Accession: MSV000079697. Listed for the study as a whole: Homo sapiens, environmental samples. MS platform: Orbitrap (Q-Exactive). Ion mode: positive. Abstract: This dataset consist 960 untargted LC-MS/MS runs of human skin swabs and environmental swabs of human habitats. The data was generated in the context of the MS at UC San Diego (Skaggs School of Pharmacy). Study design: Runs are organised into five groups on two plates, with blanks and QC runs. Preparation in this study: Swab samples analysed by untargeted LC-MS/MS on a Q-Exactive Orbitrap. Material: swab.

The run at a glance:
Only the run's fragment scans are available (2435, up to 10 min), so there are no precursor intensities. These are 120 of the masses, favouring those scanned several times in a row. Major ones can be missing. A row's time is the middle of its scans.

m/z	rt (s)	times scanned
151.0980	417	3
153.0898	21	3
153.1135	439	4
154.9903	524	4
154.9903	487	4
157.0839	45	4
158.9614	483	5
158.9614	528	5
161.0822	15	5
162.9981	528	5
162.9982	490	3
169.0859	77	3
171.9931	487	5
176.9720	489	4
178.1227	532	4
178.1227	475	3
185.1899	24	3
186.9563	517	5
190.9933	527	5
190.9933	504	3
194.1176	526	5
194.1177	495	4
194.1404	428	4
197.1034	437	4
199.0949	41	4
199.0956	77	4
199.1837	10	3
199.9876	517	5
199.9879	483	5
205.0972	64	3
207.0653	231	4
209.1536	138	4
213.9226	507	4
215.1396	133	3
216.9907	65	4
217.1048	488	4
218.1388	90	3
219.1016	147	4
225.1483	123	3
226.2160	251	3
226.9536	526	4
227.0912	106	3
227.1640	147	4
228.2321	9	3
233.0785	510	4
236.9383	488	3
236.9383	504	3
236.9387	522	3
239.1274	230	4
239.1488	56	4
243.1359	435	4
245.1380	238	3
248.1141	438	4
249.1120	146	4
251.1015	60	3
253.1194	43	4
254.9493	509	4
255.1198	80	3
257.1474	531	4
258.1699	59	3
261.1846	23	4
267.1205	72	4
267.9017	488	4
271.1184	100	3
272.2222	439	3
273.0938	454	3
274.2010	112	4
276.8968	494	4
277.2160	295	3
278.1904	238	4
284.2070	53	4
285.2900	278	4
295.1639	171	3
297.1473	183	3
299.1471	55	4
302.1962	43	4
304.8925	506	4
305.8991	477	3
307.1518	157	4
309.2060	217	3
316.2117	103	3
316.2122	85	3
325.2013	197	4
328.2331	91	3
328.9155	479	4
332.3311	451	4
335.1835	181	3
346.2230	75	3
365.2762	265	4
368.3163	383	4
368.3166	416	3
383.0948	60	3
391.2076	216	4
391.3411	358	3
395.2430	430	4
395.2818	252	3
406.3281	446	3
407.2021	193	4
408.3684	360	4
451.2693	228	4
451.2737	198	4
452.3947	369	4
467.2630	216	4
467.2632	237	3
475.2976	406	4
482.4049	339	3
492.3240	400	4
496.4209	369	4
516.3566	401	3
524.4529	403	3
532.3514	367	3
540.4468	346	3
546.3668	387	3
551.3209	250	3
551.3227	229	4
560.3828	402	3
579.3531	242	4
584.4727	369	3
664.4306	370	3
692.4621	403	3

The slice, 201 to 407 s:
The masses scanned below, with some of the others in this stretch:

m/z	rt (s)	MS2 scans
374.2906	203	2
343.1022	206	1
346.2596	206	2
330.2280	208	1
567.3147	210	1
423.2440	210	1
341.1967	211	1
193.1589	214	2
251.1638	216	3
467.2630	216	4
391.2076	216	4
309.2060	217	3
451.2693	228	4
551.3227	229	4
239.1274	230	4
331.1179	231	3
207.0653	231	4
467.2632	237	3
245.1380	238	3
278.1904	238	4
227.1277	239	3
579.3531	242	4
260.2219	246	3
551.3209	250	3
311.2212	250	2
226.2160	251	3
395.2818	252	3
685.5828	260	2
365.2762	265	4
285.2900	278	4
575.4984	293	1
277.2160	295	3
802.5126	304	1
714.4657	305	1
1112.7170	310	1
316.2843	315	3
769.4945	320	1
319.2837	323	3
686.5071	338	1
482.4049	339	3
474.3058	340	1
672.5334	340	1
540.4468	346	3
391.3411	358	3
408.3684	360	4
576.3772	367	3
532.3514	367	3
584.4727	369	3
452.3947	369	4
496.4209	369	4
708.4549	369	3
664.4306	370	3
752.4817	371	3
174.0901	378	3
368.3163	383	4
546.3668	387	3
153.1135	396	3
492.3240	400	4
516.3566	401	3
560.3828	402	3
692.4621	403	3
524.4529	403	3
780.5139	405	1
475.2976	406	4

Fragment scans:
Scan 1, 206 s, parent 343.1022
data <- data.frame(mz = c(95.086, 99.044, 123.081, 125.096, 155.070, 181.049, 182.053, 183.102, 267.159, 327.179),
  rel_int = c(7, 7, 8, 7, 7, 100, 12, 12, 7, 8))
Ion formula probably C15H19O9+. Estimated probability 0.80.
Fragment ions:
  95.086 C7H11+
  99.044 C5H7O2+
  123.081 C8H11O+
  125.096 C8H13O+
  155.070 C8H11O3+
  181.049 C9H9O4+
  183.102 C10H15O3+

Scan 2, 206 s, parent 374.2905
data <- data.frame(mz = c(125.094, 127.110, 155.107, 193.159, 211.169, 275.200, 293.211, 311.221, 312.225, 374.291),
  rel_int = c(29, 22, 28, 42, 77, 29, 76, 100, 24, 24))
Ion formula probably C20H40NO5+. A better scan would help confirm this. Estimated probability 0.88.
Fragment ions:
  155.107 C9H15O2+
  193.159 C13H21O+
  211.169 C13H23O2+
  275.200 C18H27O2+
  293.211 C18H29O3+
  311.221 C18H31O4+
  374.291 C20H40NO5+ precursor

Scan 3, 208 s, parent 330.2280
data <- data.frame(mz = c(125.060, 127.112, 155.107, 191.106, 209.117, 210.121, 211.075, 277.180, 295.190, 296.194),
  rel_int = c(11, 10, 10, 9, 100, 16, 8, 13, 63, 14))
C17H32NO5+; most likely C17H28O5 as [M+NH4]+. No structure assigned. Much of the strong signal is not assigned to this ion.

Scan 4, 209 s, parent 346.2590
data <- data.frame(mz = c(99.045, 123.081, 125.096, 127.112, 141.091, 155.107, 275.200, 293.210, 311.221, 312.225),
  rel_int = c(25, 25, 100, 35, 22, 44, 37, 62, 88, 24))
C18H36NO5+; most likely C18H32O5 as [M+NH4]+. No structure assigned. Estimated probability 0.88.
Fragment ions:
  99.045 C5H7O2+
  123.081 C8H11O+
  125.096 C8H13O+
  127.112 C8H15O+
  141.091 C8H13O2+
  155.107 C9H15O2+
  275.200 C18H27O2+
  293.210 C18H29O3+ loss of 2 H2O + NH3
  311.221 C18H31O4+ loss of H2O + NH3

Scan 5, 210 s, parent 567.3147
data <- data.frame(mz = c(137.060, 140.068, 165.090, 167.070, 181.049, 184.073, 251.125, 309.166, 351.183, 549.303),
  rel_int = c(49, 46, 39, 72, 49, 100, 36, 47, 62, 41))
Candidate ion formulas, none certain: C29H44N4NaO6+, score 0.09.

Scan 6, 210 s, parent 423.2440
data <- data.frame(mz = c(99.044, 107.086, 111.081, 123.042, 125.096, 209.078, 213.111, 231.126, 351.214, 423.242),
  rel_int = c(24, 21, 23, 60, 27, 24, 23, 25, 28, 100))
Low-mass fragments fit 125.096 C8H13O+, 111.081 C7H11O+, 107.086 C8H11+, 99.044 C5H7O2+.

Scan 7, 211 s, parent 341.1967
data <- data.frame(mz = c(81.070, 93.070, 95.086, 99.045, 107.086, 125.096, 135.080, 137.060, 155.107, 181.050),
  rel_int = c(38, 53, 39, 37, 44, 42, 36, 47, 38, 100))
Ion formula probably C18H29O6+. A better scan would help confirm this. Estimated probability 0.89.
Fragment ions:
  81.070 C6H9+
  93.070 C7H9+
  95.086 C7H11+
  99.045 C5H7O2+
  107.086 C8H11+
  125.096 C8H13O+
  135.080 C9H11O+
  137.060 C8H9O2+
  155.107 C9H15O2+
  181.050 C9H9O4+

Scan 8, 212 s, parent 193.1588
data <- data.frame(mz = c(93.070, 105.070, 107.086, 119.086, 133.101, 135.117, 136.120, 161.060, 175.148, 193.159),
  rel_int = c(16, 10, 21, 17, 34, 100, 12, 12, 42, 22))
C13H21O+; most likely C13H20O as [M+H]+. No structure assigned. Estimated probability 0.80.
Fragment ions:
  93.070 C7H9+
  105.070 C8H9+ loss of C5H12O
  107.086 C8H11+ loss of C5H10O
  119.086 C9H11+ loss of C4H10O
  133.101 C10H13+ loss of C3H8O
  135.117 C10H15+ loss of C3H6O
  175.148 C13H19+ loss of H2O
  193.159 C13H21O+ precursor
Ranked candidates for C13H20O [M+H]+:
  0.05 Ionone, CC(=O)C=CC1C(C)=CCCC1(C)C
  0.05 1-(3-methyl-6-prop-1-en-2-ylcyclohex-2-en-1-yl)propan-2-one, C=C(C)C1CCC(C)=CC1CC(C)=O
  0.04 pseudoionone, CC(=O)C=CC=C(C)CCC=C(C)C
  0.86 not listed

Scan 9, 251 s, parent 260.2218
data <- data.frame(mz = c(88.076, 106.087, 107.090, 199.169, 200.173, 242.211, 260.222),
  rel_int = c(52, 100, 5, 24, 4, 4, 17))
The ion is C14H30NO3+. Estimated probability 1.00.
Fragment ions:
  88.076 C4H10NO+
  106.087 C4H12NO2+
  199.169 C12H23O2+ loss of C2H7NO
  260.222 C14H30NO3+ precursor

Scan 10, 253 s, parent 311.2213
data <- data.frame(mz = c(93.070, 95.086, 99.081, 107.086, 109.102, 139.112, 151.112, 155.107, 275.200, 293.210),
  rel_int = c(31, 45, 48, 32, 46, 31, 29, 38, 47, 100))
The ion is C18H31O4+. Estimated probability 1.00.
Fragment ions:
  93.070 C7H9+
  95.086 C7H11+
  99.081 C6H11O+
  107.086 C8H11+
  109.102 C8H13+
  139.112 C9H15O+
  151.112 C10H15O+
  155.107 C9H15O2+
  275.200 C18H27O2+ loss of 2 H2O
  293.210 C18H29O3+ loss of H2O

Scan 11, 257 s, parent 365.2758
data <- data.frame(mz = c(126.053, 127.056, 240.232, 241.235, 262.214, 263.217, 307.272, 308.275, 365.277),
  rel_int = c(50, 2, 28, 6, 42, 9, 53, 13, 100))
[M+Na]+ of C19H38N2O3: Lauramidopropyl betaine, CCCCCCCCCCCC(=O)NCCC[N+](C)(C)CC(=O)[O-], or an isomer much like it. Estimated probability 0.93.
Fragment ions:
  126.053 C4H9NNaO2+
  240.232 C15H30NO+
  262.214 C15H29NNaO+
  307.272 C17H36N2NaO+ loss of C2H2O2
  365.277 C19H38N2NaO3+ precursor

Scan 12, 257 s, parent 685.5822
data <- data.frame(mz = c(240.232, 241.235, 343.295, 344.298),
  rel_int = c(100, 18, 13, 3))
The ion is C38H77N4O6+. Estimated probability 0.97.
Fragment ions:
  240.232 C15H30NO+
  343.295 C19H39N2O3+

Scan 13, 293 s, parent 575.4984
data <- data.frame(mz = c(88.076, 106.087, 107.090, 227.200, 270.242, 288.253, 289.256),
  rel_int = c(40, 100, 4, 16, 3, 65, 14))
The ion is C32H67N2O6+. Estimated probability 0.99.
Fragment ions:
  88.076 C4H10NO+
  106.087 C4H12NO2+
  227.200 C14H27O2+
  288.253 C16H34NO3+

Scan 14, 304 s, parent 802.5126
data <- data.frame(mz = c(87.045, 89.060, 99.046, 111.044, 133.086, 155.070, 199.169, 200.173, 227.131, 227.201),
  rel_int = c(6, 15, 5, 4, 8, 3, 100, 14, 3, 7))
Low-mass fragments fit 133.086 C6H13O3+, 89.060 C4H9O2+, 87.045 C4H7O2+.

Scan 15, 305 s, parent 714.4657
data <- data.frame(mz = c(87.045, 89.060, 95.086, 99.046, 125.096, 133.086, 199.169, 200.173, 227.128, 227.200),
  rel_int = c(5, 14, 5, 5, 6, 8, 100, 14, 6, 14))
C34H68NO14+; most likely C34H64O14 as [M+NH4]+. No structure assigned. Estimated probability 0.89.
Fragment ions:
  87.045 C4H7O2+
  89.060 C4H9O2+
  95.086 C7H11+
  125.096 C8H13O+
  133.086 C6H13O3+
  199.169 C12H23O2+
  227.128 C12H19O4+
  227.200 C14H27O2+

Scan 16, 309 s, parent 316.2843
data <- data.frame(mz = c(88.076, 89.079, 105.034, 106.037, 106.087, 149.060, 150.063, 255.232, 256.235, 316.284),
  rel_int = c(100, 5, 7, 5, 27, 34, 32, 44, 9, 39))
The ion is C18H38NO3+. Estimated probability 0.98.
Fragment ions:
  88.076 C4H10NO+
  106.087 C4H12NO2+
  255.232 C16H31O2+ loss of C2H7NO
  316.284 C18H38NO3+ precursor
Ranked candidates for C18H37NO3 [M+H]+:
  0.08 N,N-bis(2-hydroxyethyl)tetradecanamide, CCCCCCCCCCCCCC(=O)N(CCO)CCO
  0.05 2-(2-hydroxyethylamino)ethyl tetradecanoate, CCCCCCCCCCCCCC(=O)OCCNCCO
  0.87 not listed

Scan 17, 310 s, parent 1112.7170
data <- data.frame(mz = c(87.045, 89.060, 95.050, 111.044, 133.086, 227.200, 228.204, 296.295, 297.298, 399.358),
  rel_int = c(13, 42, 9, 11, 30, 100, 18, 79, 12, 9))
Low-mass fragments fit 133.086 C6H13O3+, 111.044 C6H7O2+, 95.050 C6H7O+, 89.060 C4H9O2+, 87.045 C4H7O2+. Possible markers: 133.086 (polyethylene glycol unit), 89.060 (polyethylene glycol unit).

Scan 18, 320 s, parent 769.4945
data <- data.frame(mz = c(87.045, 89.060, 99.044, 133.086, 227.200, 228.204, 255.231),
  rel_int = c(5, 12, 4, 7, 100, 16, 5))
Low-mass fragments fit 133.086 C6H13O3+, 89.060 C4H9O2+.

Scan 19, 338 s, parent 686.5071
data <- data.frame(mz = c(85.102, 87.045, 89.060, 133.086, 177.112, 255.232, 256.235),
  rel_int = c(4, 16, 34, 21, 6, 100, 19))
Ion formula probably C34H72NO12+. A better scan would help confirm this. Estimated probability 0.66.
Fragment ions:
  85.102 C6H13+
  87.045 C4H7O2+
  89.060 C4H9O2+
  133.086 C6H13O3+
  177.112 C8H17O4+
  255.232 C16H31O2+
Ranked candidates for C34H68O12 [M+NH4]+:
  0.27 CCCCCCCCCCCCCCOCCOCCOCCOCCOCCOCCOCCOCCOCCOCC(=O)O
  0.73 not listed

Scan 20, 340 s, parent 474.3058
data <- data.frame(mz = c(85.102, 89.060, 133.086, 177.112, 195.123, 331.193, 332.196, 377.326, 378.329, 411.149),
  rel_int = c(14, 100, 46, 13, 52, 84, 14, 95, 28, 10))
Low-mass fragments fit 133.086 C6H13O3+, 89.060 C4H9O2+, 85.102 C6H13+. Possible markers: 133.086 (polyethylene glycol unit), 89.060 (polyethylene glycol unit).

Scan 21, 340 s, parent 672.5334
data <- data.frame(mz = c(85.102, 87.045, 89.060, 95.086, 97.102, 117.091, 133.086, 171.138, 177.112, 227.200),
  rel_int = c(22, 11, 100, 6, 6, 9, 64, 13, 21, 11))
Low-mass fragments fit 133.086 C6H13O3+, 117.091 C6H13O2+, 97.102 C7H13+, 95.086 C7H11+, 89.060 C4H9O2+, 87.045 C4H7O2+, 85.102 C6H13+. Possible markers: 133.086 (polyethylene glycol unit), 89.060 (polyethylene glycol unit).

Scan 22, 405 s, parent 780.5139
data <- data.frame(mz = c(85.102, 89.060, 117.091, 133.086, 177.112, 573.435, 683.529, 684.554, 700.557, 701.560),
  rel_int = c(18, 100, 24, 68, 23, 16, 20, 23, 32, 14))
Ion formula probably C36H78NO14S+. Estimated probability 0.71.
Fragment ions:
  85.102 C6H13+
  89.060 C4H9O2+
  117.091 C6H13O2+
  133.086 C6H13O3+
  177.112 C8H17O4+
  683.529 C36H75O11+ loss of H3NO3S
Ranked candidates for C36H74O14S [M+NH4]+:
  0.49 CCCCCCCCCCCCCCCCOCCOCCOCCOCCOCCOCCOCCOCCOCCOCCOS(=O)(=O)O
  0.51 not listed

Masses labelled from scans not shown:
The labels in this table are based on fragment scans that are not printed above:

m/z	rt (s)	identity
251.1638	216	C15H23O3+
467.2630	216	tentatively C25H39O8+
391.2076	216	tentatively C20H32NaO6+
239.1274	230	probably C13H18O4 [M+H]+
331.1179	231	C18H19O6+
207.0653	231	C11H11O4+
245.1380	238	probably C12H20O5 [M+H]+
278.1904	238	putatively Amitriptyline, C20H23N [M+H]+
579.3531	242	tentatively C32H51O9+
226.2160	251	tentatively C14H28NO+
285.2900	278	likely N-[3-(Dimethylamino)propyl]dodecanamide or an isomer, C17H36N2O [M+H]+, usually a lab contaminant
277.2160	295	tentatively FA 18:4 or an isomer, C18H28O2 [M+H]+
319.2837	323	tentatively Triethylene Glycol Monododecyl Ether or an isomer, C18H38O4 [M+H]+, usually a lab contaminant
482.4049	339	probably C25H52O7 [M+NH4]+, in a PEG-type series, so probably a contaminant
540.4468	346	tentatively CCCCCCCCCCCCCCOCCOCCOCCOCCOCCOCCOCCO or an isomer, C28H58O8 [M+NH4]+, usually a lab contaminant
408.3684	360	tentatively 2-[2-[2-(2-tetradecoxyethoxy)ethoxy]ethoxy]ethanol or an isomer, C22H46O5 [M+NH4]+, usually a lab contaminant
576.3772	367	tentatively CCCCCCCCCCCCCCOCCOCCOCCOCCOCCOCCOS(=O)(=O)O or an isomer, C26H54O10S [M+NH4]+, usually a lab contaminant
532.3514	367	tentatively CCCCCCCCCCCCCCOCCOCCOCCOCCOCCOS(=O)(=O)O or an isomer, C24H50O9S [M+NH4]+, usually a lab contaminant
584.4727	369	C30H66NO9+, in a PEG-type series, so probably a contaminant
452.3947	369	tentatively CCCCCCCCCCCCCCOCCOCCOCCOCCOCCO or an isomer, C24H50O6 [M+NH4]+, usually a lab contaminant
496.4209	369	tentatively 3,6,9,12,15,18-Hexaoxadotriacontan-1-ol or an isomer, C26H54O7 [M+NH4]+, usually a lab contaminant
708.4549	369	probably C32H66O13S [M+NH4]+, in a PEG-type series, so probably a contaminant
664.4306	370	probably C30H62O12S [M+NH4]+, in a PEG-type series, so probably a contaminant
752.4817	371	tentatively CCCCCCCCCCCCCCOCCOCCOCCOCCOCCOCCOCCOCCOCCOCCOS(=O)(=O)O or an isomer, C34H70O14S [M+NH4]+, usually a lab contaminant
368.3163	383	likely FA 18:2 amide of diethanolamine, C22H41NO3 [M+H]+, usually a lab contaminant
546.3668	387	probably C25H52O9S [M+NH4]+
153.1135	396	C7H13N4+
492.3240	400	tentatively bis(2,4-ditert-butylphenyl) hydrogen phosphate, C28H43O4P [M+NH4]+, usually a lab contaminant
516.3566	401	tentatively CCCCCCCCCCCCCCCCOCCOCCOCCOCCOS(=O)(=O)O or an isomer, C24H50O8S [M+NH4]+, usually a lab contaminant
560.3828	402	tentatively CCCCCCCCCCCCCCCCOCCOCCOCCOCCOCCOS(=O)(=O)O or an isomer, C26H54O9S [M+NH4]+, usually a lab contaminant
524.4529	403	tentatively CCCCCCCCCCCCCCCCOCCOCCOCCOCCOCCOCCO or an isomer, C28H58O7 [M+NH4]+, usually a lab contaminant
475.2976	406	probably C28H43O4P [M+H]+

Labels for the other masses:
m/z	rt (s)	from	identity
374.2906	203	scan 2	tentatively C20H40NO5+
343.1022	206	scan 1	tentatively C15H19O9+
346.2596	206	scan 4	probably C18H32O5 [M+NH4]+
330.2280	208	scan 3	probably C17H28O5 [M+NH4]+ (the spectrum may be mixed)
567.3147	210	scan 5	unknown
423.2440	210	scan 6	unknown
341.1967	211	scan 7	tentatively C18H29O6+
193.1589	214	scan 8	probably C13H20O [M+H]+
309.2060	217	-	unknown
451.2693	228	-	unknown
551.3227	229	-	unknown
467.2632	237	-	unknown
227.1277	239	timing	probably [M+H-H2O]+ of the molecule that gives 245.1380 (C12H20O5)
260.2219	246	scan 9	C14H30NO3+
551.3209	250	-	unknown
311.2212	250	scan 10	C18H31O4+
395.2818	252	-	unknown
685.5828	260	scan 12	C38H77N4O6+
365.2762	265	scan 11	Lauramidopropyl betaine or an isomer, C19H38N2O3 [M+Na]+, usually a lab contaminant
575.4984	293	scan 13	C32H67N2O6+
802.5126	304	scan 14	unknown
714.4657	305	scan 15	probably C34H64O14 [M+NH4]+
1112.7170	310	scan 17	unknown
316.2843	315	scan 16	C18H38NO3+
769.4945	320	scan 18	unknown
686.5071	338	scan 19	tentatively C34H72NO12+
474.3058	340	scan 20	unknown
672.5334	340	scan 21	unknown
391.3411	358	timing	probably [M+H]+ of the molecule that gives 408.3684 (C22H46O5), usually a lab contaminant
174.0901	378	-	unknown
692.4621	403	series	likely a PEG-type polymer or detergent, in a series with steps of C2H4O
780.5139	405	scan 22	tentatively C36H78NO14S+, in a PEG-type series, so probably a contaminant

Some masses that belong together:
- At 238 s, 2 masses probably come from one molecule, C12H20O5: 245.1380 [M+H]+ and 227.1277 [M+H-H2O]+.
- At 360 s, 2 masses probably come from one molecule, tentatively 2-[2-[2-(2-tetradecoxyethoxy)ethoxy]ethoxy]ethanol or an isomer (C22H46O5), usually a lab contaminant: 408.3684 [M+NH4]+ and 391.3411 [M+H]+.